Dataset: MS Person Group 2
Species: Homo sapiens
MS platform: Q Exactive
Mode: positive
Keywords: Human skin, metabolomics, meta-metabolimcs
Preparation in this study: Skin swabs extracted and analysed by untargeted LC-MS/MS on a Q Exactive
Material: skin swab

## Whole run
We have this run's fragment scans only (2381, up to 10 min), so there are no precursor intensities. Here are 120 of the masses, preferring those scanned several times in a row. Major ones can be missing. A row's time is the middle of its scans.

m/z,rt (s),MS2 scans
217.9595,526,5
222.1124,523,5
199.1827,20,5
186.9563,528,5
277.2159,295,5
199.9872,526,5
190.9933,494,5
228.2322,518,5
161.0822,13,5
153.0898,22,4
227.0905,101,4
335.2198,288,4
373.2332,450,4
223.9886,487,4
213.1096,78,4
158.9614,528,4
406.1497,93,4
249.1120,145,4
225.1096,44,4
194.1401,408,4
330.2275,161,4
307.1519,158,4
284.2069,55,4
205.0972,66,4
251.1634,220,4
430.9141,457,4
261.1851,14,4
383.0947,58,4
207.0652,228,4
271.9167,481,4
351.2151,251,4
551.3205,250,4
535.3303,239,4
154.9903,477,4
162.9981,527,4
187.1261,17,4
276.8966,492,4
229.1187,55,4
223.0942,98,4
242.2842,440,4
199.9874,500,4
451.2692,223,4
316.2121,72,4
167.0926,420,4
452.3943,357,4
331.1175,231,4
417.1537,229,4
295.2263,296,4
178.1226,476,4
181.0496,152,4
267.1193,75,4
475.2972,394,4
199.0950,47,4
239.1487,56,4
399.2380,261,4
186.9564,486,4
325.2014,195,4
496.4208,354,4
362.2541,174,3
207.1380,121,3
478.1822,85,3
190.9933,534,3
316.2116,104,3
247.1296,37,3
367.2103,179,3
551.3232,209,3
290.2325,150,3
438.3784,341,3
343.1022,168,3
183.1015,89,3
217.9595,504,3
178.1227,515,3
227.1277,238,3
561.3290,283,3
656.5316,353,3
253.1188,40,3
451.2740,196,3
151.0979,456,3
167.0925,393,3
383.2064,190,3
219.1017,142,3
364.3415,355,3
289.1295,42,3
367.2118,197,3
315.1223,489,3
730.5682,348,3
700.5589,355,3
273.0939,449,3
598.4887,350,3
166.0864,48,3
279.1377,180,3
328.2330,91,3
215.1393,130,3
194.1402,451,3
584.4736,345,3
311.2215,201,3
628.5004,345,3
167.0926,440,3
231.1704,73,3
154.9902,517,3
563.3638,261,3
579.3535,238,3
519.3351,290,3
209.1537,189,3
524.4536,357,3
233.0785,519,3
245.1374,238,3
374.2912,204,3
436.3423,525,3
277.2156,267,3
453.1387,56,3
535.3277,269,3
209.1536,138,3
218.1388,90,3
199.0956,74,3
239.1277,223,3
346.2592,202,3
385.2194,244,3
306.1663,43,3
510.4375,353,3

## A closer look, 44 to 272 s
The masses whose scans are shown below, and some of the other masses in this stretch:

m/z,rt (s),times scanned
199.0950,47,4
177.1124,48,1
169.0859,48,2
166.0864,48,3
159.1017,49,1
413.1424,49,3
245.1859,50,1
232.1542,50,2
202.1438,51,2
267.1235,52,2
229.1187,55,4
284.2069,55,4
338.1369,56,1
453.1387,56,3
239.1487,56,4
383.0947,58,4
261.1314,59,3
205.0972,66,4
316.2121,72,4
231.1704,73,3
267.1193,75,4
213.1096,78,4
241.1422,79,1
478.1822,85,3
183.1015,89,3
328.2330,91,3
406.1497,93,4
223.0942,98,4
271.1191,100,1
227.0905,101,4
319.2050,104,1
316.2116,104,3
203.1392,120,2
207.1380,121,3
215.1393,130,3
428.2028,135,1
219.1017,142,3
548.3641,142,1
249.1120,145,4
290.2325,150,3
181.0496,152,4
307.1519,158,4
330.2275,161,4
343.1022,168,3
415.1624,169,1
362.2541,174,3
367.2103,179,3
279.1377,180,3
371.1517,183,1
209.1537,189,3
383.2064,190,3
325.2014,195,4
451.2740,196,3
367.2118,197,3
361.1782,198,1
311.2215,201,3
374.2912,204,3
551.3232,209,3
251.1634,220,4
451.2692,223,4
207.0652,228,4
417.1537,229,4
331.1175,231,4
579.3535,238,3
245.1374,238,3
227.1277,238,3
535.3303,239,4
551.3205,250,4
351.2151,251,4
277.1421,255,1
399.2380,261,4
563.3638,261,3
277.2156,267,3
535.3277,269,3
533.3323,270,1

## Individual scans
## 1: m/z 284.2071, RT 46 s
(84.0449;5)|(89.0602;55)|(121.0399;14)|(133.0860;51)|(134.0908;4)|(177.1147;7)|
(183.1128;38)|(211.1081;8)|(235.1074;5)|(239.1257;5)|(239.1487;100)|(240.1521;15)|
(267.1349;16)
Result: Ion C12H30NO6+, likely [M+NH4]+ of C12H26O6; structure open. Likely class: Organooxygen compounds. A better scan would help confirm this.
Structure candidates for C12H26O6 [M+NH4]+, most likely first: 3,6,9,12,15-Pentaoxaheptadecan-1-ol, CCOCCOCCOCCOCCOCCO (49%); something else (51%)
Peaks: 89.0602 C4H9O2+; 133.0860 C6H13O3+; 239.1487 C10H23O6+

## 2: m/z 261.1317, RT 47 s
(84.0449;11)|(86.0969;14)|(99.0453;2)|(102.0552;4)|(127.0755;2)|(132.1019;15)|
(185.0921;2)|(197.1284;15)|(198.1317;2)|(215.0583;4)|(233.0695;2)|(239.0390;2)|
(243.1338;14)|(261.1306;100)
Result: Fragments with one fitting formula: 132.1019 C6H14NO2+, 127.0755 C7H11O2+, 102.0552 C4H8NO2+, 86.0969 C5H12N+, 84.0449 C4H6NO+. Formula: undetermined. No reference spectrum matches.

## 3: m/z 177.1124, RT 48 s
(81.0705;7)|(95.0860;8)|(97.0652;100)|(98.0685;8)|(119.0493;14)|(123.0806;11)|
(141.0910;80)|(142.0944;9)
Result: Ion C8H17O4+, likely [M+H]+ of C8H16O4; structure open.
Structure candidates for C8H16O4 [M+H]+, most likely first: CC(O)C1(O)CCC(O)OC1C (in silico) (18%); 2,3-Dihydropyrenophorolic acid, CC(O)CCC(O)CCC(=O)O (4%); something else (78%)
Peaks: 81.0705 C6H9+; 95.0860 C7H11+; 97.0652 C6H9O+; 141.0910 C8H13O2+

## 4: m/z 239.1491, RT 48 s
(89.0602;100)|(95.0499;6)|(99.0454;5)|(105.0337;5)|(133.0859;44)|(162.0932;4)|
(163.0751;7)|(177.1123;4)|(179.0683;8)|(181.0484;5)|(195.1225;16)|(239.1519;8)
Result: [M+H]+ of C10H22O6; best candidate, uncertain: pentaethylene glycol, OCCOCCOCCOCCOCCO.
Structure candidates for C10H22O6 [M+H]+, most likely first: pentaethylene glycol, OCCOCCOCCOCCOCCO (52%); something else (48%)
Peaks: 89.0602 C4H9O2+; 95.0499 C6H7O+; 105.0337 C7H5O+; 133.0859 C6H13O3+; 177.1123 C8H17O4+; 195.1225 C8H19O5+

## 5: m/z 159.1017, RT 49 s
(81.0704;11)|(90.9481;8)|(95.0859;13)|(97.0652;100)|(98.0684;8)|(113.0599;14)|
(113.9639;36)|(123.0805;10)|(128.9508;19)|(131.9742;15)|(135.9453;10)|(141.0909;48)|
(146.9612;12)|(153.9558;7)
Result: Ion C8H15O3+, likely [M+H]+ of C8H14O3; structure open.
Peaks: 81.0704 C6H9+; 95.0859 C7H11+; 97.0652 C6H9O+; 113.0599 C6H9O2+; 141.0909 C8H13O2+

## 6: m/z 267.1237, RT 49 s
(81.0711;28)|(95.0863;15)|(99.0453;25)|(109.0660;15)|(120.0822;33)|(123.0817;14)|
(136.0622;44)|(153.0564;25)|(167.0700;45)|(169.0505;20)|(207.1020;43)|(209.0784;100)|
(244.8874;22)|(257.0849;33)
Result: Losses from the precursor: C2H4O2 to 207.1020. Formula: undetermined. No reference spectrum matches.

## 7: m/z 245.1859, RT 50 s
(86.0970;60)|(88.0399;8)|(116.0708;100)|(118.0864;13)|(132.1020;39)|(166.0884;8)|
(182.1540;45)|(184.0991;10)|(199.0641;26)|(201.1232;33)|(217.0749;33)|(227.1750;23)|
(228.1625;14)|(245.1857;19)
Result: Ion C12H25N2O3+, likely [M+H]+ of C12H24N2O3; structure open. Likely class: Carboxylic acids and derivatives.
Peaks: 86.0970 C5H12N+; 88.0399 C3H6NO2+; 116.0708 C5H10NO2+; 118.0864 C5H12NO2+; 132.1020 C6H14NO2+; 182.1540 C11H20NO+; 201.1232 C9H17N2O3+; 227.1750 C12H23N2O2+; 245.1857 precursor

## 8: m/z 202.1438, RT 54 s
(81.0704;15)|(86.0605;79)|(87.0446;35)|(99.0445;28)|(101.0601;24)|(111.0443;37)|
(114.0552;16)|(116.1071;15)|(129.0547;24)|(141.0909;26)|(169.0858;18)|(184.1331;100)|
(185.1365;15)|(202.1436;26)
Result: Ion C10H20NO3+, likely [M+H]+ of C10H19NO3; structure open.
Peaks: 81.0704 C6H9+; 86.0605 C4H8NO+; 87.0446 C4H7O2+; 99.0445 C5H7O2+; 101.0601 C5H9O2+; 111.0443 C6H7O2+; 114.0552 C5H8NO2+; 116.1071 C6H14NO+; 129.0547 C6H9O3+; 141.0909 C8H13O2+; 184.1331 C10H18NO2+; 202.1436 precursor

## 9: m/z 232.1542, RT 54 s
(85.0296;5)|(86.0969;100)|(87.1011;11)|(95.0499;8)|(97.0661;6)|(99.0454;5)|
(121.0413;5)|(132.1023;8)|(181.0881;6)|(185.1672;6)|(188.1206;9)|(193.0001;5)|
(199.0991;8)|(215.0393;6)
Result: Ion formula C11H22NO4+; adduct and structure open. Likely class: Carboxylic acids and derivatives.
Peaks: 86.0969 C5H12N+; 95.0499 C6H7O+; 132.1023 C6H14NO2+

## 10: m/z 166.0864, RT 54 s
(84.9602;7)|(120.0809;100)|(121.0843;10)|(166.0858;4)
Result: Ion formula C9H12NO2+; adduct and structure open.
Peaks: 120.0809 C8H10N+; 166.0858 precursor

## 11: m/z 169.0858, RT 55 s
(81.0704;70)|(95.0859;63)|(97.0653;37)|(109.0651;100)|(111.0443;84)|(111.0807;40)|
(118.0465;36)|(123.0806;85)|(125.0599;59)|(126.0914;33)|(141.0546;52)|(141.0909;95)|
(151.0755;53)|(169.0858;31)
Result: Ion C9H13O3+, likely [M+H]+ of C9H12O3; structure open.
Peaks: 81.0704 C6H9+; 95.0859 C7H11+; 97.0653 C6H9O+; 109.0651 C7H9O+; 111.0443 C6H7O2+; 111.0807 C7H11O+; 125.0599 C7H9O2+; 141.0546 C7H9O3+; 141.0909 C8H13O2+; 151.0755 C9H11O2+; 169.0858 precursor

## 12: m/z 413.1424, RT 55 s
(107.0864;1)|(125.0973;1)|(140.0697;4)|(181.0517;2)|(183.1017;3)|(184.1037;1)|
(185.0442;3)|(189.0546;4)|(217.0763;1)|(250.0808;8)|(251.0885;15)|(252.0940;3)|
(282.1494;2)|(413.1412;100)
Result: Ion C17H26NaO10+, likely [M+Na]+ of C17H26O10; structure open.
Structure candidates for C17H26O10 [M+Na]+, most likely first: COc1cc(CC(O)CO)cc(OC)c1OC1OC(CO)C(O)C(O)C1O (48%); something else (52%)
Peaks: 107.0864 C8H11+; 183.1017 C10H15O3+; 185.0442 C8H9O5+; 189.0546 C11H9O3+; 250.0808 C11H15NaO5+•; 251.0885 C11H16NaO5+; 413.1412 precursor

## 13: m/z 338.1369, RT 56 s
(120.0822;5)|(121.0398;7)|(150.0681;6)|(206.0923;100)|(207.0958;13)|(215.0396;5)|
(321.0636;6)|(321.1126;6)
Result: Candidate ion formulas, none certain: C12H24N3O6S+ 0.22. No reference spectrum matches.

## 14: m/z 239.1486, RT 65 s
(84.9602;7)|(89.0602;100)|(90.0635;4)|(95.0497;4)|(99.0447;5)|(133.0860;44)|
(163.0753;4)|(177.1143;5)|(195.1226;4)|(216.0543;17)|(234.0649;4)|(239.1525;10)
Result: Ion formula C10H23O6+; adduct and structure open. Likely class: Organooxygen compounds. May be an in-source fragment.
Peaks: 89.0602 C4H9O2+; 95.0497 C6H7O+; 99.0447 C5H7O2+; 133.0860 C6H13O3+; 195.1226 C8H19O5+

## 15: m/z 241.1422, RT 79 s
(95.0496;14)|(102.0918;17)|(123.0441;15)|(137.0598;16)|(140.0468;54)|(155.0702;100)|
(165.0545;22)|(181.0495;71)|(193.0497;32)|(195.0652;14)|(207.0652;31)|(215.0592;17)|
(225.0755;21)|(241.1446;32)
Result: Fragments with one fitting formula: 155.0702 C8H11O3+, 123.0441 C7H7O2+, 102.0918 C5H12NO+, 95.0496 C6H7O+. Formula: undetermined. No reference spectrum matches.

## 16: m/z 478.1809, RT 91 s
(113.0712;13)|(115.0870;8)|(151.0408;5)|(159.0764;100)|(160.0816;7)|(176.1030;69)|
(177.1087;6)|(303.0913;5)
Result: Fragments with one fitting formula: 159.0764 C6H11N2O3+, 115.0870 C5H11N2O+, 113.0712 C5H9N2O+. Formula: undetermined. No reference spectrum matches.

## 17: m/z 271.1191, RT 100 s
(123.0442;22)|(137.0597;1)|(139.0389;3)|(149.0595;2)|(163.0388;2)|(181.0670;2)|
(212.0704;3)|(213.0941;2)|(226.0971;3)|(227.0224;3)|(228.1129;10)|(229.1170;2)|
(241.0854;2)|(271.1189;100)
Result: Ion C14H15N4O2+; neutral C14H14N4O2, RDBE 10; structure open.
Peaks: 123.0442 C7H7O2+; 137.0597 C8H9O2+; 149.0595 C9H9O2+; 212.0704 C13H10NO2+; 226.0971 C13H12N3O+; 228.1129 C13H14N3O+; 241.0854 C13H11N3O2+•; 271.1189 precursor

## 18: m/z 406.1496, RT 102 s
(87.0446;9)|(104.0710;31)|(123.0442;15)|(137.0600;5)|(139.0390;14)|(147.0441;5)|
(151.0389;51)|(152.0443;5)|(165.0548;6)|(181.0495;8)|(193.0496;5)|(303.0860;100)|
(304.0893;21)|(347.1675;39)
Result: Ion C20H24NO8+, likely [M+H]+ of C20H23NO8; structure open.
Structure candidates for C20H23NO8 [M+H]+, most likely first: O=C(O)CCCNCc1c(O)cc(O)c2c1OC(c1ccc(O)c(O)c1)C(O)C2 (in silico) (14%); something else (86%)
Peaks: 87.0446 C4H7O2+; 104.0710 C4H10NO2+; 123.0442 C7H7O2+; 137.0600 C8H9O2+; 139.0390 C7H7O3+; 147.0441 C9H7O2+; 151.0389 C8H7O3+; 165.0548 C9H9O3+; 181.0495 C9H9O4+; 193.0496 C10H9O4+; 303.0860 C16H15O6+

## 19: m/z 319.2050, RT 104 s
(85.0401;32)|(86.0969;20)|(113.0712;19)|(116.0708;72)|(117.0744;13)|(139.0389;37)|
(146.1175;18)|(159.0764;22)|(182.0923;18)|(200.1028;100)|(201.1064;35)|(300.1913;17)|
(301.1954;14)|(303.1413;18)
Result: Losses from the precursor: H2O to 301.1954. Fragments with one fitting formula: 159.0764 C6H11N2O3+, 146.1175 C7H16NO2+, 116.0708 C5H10NO2+, 113.0712 C5H9N2O+, 86.0969 C5H12N+, 85.0401 C3H5N2O+. Formula: undetermined. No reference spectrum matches.

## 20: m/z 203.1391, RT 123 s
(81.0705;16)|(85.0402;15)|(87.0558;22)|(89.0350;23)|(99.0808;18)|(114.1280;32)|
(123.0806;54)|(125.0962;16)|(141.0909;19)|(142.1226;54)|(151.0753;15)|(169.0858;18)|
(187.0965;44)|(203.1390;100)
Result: Ion formula C9H19N2O3+; adduct and structure open. A better scan would help confirm this.
Structure candidates for C9H15NO3 [M+NH4]+, most likely first: prima-1, O=C1C2CCN(CC2)C1(CO)CO (29%); something else (71%)
Peaks: 81.0705 C6H9+; 85.0402 C3H5N2O+; 87.0558 C3H7N2O+; 89.0350 C2H5N2O2+; 99.0808 C6H11O+; 114.1280 C7H16N+; 141.0909 C8H13O2+; 142.1226 C8H16NO+; 203.1390 precursor

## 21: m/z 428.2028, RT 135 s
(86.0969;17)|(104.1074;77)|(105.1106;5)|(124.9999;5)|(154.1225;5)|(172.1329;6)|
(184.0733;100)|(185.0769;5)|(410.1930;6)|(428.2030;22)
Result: Likely the lipid LPC 9:1;O2 (C17H34NO9P, [M+H]+).
Peaks: 86.0969 C5H12N+; 104.1074 C5H14NO+; 124.9999 C2H6O4P+; 154.1225 C9H16NO+; 172.1329 C9H18NO2+; 184.0733 C5H15NO4P+; 410.1930 C17H33NO8P+; 428.2030 precursor

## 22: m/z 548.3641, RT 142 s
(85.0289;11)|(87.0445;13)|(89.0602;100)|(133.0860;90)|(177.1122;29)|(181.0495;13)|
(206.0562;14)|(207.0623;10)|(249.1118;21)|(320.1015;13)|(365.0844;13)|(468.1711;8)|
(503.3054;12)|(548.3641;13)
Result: Ion C24H54NO12+, likely [M+NH4]+ of C24H50O12; structure open. Likely class: Organooxygen compounds.
Structure candidates for C24H50O12 [M+NH4]+, most likely first: CCOCCOCCOCCOCCOCCOCCOCCOCCOCCOCCOCCO (in silico) (8%); OCCOCCOCCOCCOCCCCOCCOCCOCCOCCOCCOCCO (in silico) (3%); something else (89%)
Peaks: 85.0289 C4H5O2+; 87.0445 C4H7O2+; 89.0602 C4H9O2+; 133.0860 C6H13O3+; 177.1122 C8H17O4+; 181.0495 C9H9O4+; 249.1118 C14H17O4+; 503.3054 C22H47O12+; 548.3641 precursor

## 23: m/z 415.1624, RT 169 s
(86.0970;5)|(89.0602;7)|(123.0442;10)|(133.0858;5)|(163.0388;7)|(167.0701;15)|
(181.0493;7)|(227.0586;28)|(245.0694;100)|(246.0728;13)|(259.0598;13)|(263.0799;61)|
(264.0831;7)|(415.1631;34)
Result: Fragments with one fitting formula: 123.0442 C7H7O2+, 89.0602 C4H9O2+, 86.0970 C5H12N+. Formula: undetermined. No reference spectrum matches.

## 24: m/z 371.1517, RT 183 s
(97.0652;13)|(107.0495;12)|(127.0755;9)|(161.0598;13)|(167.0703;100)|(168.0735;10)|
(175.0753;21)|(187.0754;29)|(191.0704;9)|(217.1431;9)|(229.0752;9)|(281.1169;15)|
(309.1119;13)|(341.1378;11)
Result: Fragments with one fitting formula: 127.0755 C7H11O2+, 107.0495 C7H7O+, 97.0652 C6H9O+. Candidate ion formulas, none certain: C18H27O6S+ 0.13. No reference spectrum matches.

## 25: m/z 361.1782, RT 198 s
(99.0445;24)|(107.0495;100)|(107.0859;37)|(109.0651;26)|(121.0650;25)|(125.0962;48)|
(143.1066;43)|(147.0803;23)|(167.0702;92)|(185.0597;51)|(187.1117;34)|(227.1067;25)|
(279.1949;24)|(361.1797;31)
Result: Fragments with one fitting formula: 143.1066 C8H15O2+, 121.0650 C8H9O+, 109.0651 C7H9O+, 107.0859 C8H11+, 107.0495 C7H7O+, 99.0445 C5H7O2+. Candidate ion formulas, none certain: C17H30O6P+ 0.42. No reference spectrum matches.

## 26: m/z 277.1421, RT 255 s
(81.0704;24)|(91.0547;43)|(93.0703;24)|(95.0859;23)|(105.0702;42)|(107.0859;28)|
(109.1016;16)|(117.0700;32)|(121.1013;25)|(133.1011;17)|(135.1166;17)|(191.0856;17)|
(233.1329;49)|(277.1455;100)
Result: Fragments with one fitting formula: 135.1166 C10H15+, 133.1011 C10H13+, 117.0700 C9H9+, 109.1016 C8H13+, 107.0859 C8H11+, 105.0702 C8H9+, 95.0859 C7H11+, 93.0703 C7H9+, 91.0547 C7H7+, 81.0704 C6H9+. Formula: undetermined. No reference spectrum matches.

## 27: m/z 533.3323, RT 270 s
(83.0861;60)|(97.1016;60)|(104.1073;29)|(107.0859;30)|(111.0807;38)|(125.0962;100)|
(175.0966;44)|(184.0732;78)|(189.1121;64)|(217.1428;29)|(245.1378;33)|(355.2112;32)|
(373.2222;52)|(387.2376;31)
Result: Fragments with one fitting formula: 111.0807 C7H11O+, 107.0859 C8H11+, 104.1073 C5H14NO+, 97.1016 C7H13+, 83.0861 C6H11+. Formula: undetermined. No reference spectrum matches.

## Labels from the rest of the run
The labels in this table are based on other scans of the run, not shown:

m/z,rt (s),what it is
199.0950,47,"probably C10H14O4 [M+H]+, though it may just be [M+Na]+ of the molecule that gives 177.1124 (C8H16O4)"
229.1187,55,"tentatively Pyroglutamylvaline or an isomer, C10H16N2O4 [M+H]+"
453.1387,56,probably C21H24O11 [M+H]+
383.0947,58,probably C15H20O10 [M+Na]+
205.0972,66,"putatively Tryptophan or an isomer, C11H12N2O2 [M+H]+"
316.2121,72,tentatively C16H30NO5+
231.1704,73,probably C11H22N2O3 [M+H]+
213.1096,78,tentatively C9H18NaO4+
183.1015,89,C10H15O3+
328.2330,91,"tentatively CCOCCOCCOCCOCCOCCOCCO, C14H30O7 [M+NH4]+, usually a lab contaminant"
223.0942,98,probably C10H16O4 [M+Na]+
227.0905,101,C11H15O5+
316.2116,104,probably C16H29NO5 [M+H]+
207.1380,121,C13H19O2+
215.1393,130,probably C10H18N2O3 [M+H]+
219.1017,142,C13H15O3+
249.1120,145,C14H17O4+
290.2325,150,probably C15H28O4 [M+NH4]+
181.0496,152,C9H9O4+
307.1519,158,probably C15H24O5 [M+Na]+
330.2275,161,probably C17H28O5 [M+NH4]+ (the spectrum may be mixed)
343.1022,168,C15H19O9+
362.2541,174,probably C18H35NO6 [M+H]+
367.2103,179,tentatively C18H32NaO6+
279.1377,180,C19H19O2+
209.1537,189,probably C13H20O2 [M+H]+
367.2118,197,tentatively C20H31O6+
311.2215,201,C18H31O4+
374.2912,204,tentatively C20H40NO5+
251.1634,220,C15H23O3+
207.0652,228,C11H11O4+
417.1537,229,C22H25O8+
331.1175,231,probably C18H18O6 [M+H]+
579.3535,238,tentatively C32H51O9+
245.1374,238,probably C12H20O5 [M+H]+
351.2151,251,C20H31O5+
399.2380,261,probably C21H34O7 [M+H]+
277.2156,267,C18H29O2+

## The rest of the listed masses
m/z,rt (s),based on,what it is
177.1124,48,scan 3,probably C8H16O4 [M+H]+
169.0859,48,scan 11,probably C9H12O3 [M+H]+
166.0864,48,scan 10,C9H12NO2+
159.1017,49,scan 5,probably C8H14O3 [M+H]+
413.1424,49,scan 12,probably C17H26O10 [M+Na]+
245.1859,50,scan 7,probably C12H24N2O3 [M+H]+
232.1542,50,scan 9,C11H22NO4+
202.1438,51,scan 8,probably C10H19NO3 [M+H]+
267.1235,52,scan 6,no label
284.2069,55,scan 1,probably C12H26O6 [M+NH4]+
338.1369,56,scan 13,no label
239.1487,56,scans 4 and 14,"tentatively pentaethylene glycol, C10H22O6 [M+H]+, usually a lab contaminant"
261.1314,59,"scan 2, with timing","probably [M+Na]+ of the molecule that gives 239.1487 (tentatively pentaethylene glycol), usually a lab contaminant"
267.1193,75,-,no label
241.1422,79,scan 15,no label
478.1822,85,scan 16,no label
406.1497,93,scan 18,probably C20H23NO8 [M+H]+
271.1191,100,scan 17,C14H15N4O2+
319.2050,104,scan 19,no label
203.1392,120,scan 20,probably C9H19N2O3+
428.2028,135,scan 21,"likely LPC 9:1;O2, C17H34NO9P [M+H]+"
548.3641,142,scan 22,"probably C24H50O12 [M+NH4]+, in a PEG-type series, so probably a contaminant"
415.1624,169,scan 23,no label
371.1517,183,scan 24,no label
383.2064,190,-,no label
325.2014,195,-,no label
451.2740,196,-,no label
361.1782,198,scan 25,no label
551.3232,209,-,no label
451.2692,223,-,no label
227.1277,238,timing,probably [M+H-H2O]+ of the molecule that gives 245.1374 (C12H20O5)
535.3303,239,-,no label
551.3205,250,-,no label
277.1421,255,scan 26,no label
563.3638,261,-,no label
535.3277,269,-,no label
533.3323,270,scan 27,no label

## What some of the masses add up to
- At 56 s, 2 masses probably come from one molecule, tentatively pentaethylene glycol (C10H22O6), usually a lab contaminant: 239.1487 [M+H]+ and 261.1314 [M+Na]+.
- At 238 s, 2 masses probably come from one molecule, C12H20O5: 245.1374 [M+H]+ and 227.1277 [M+H-H2O]+.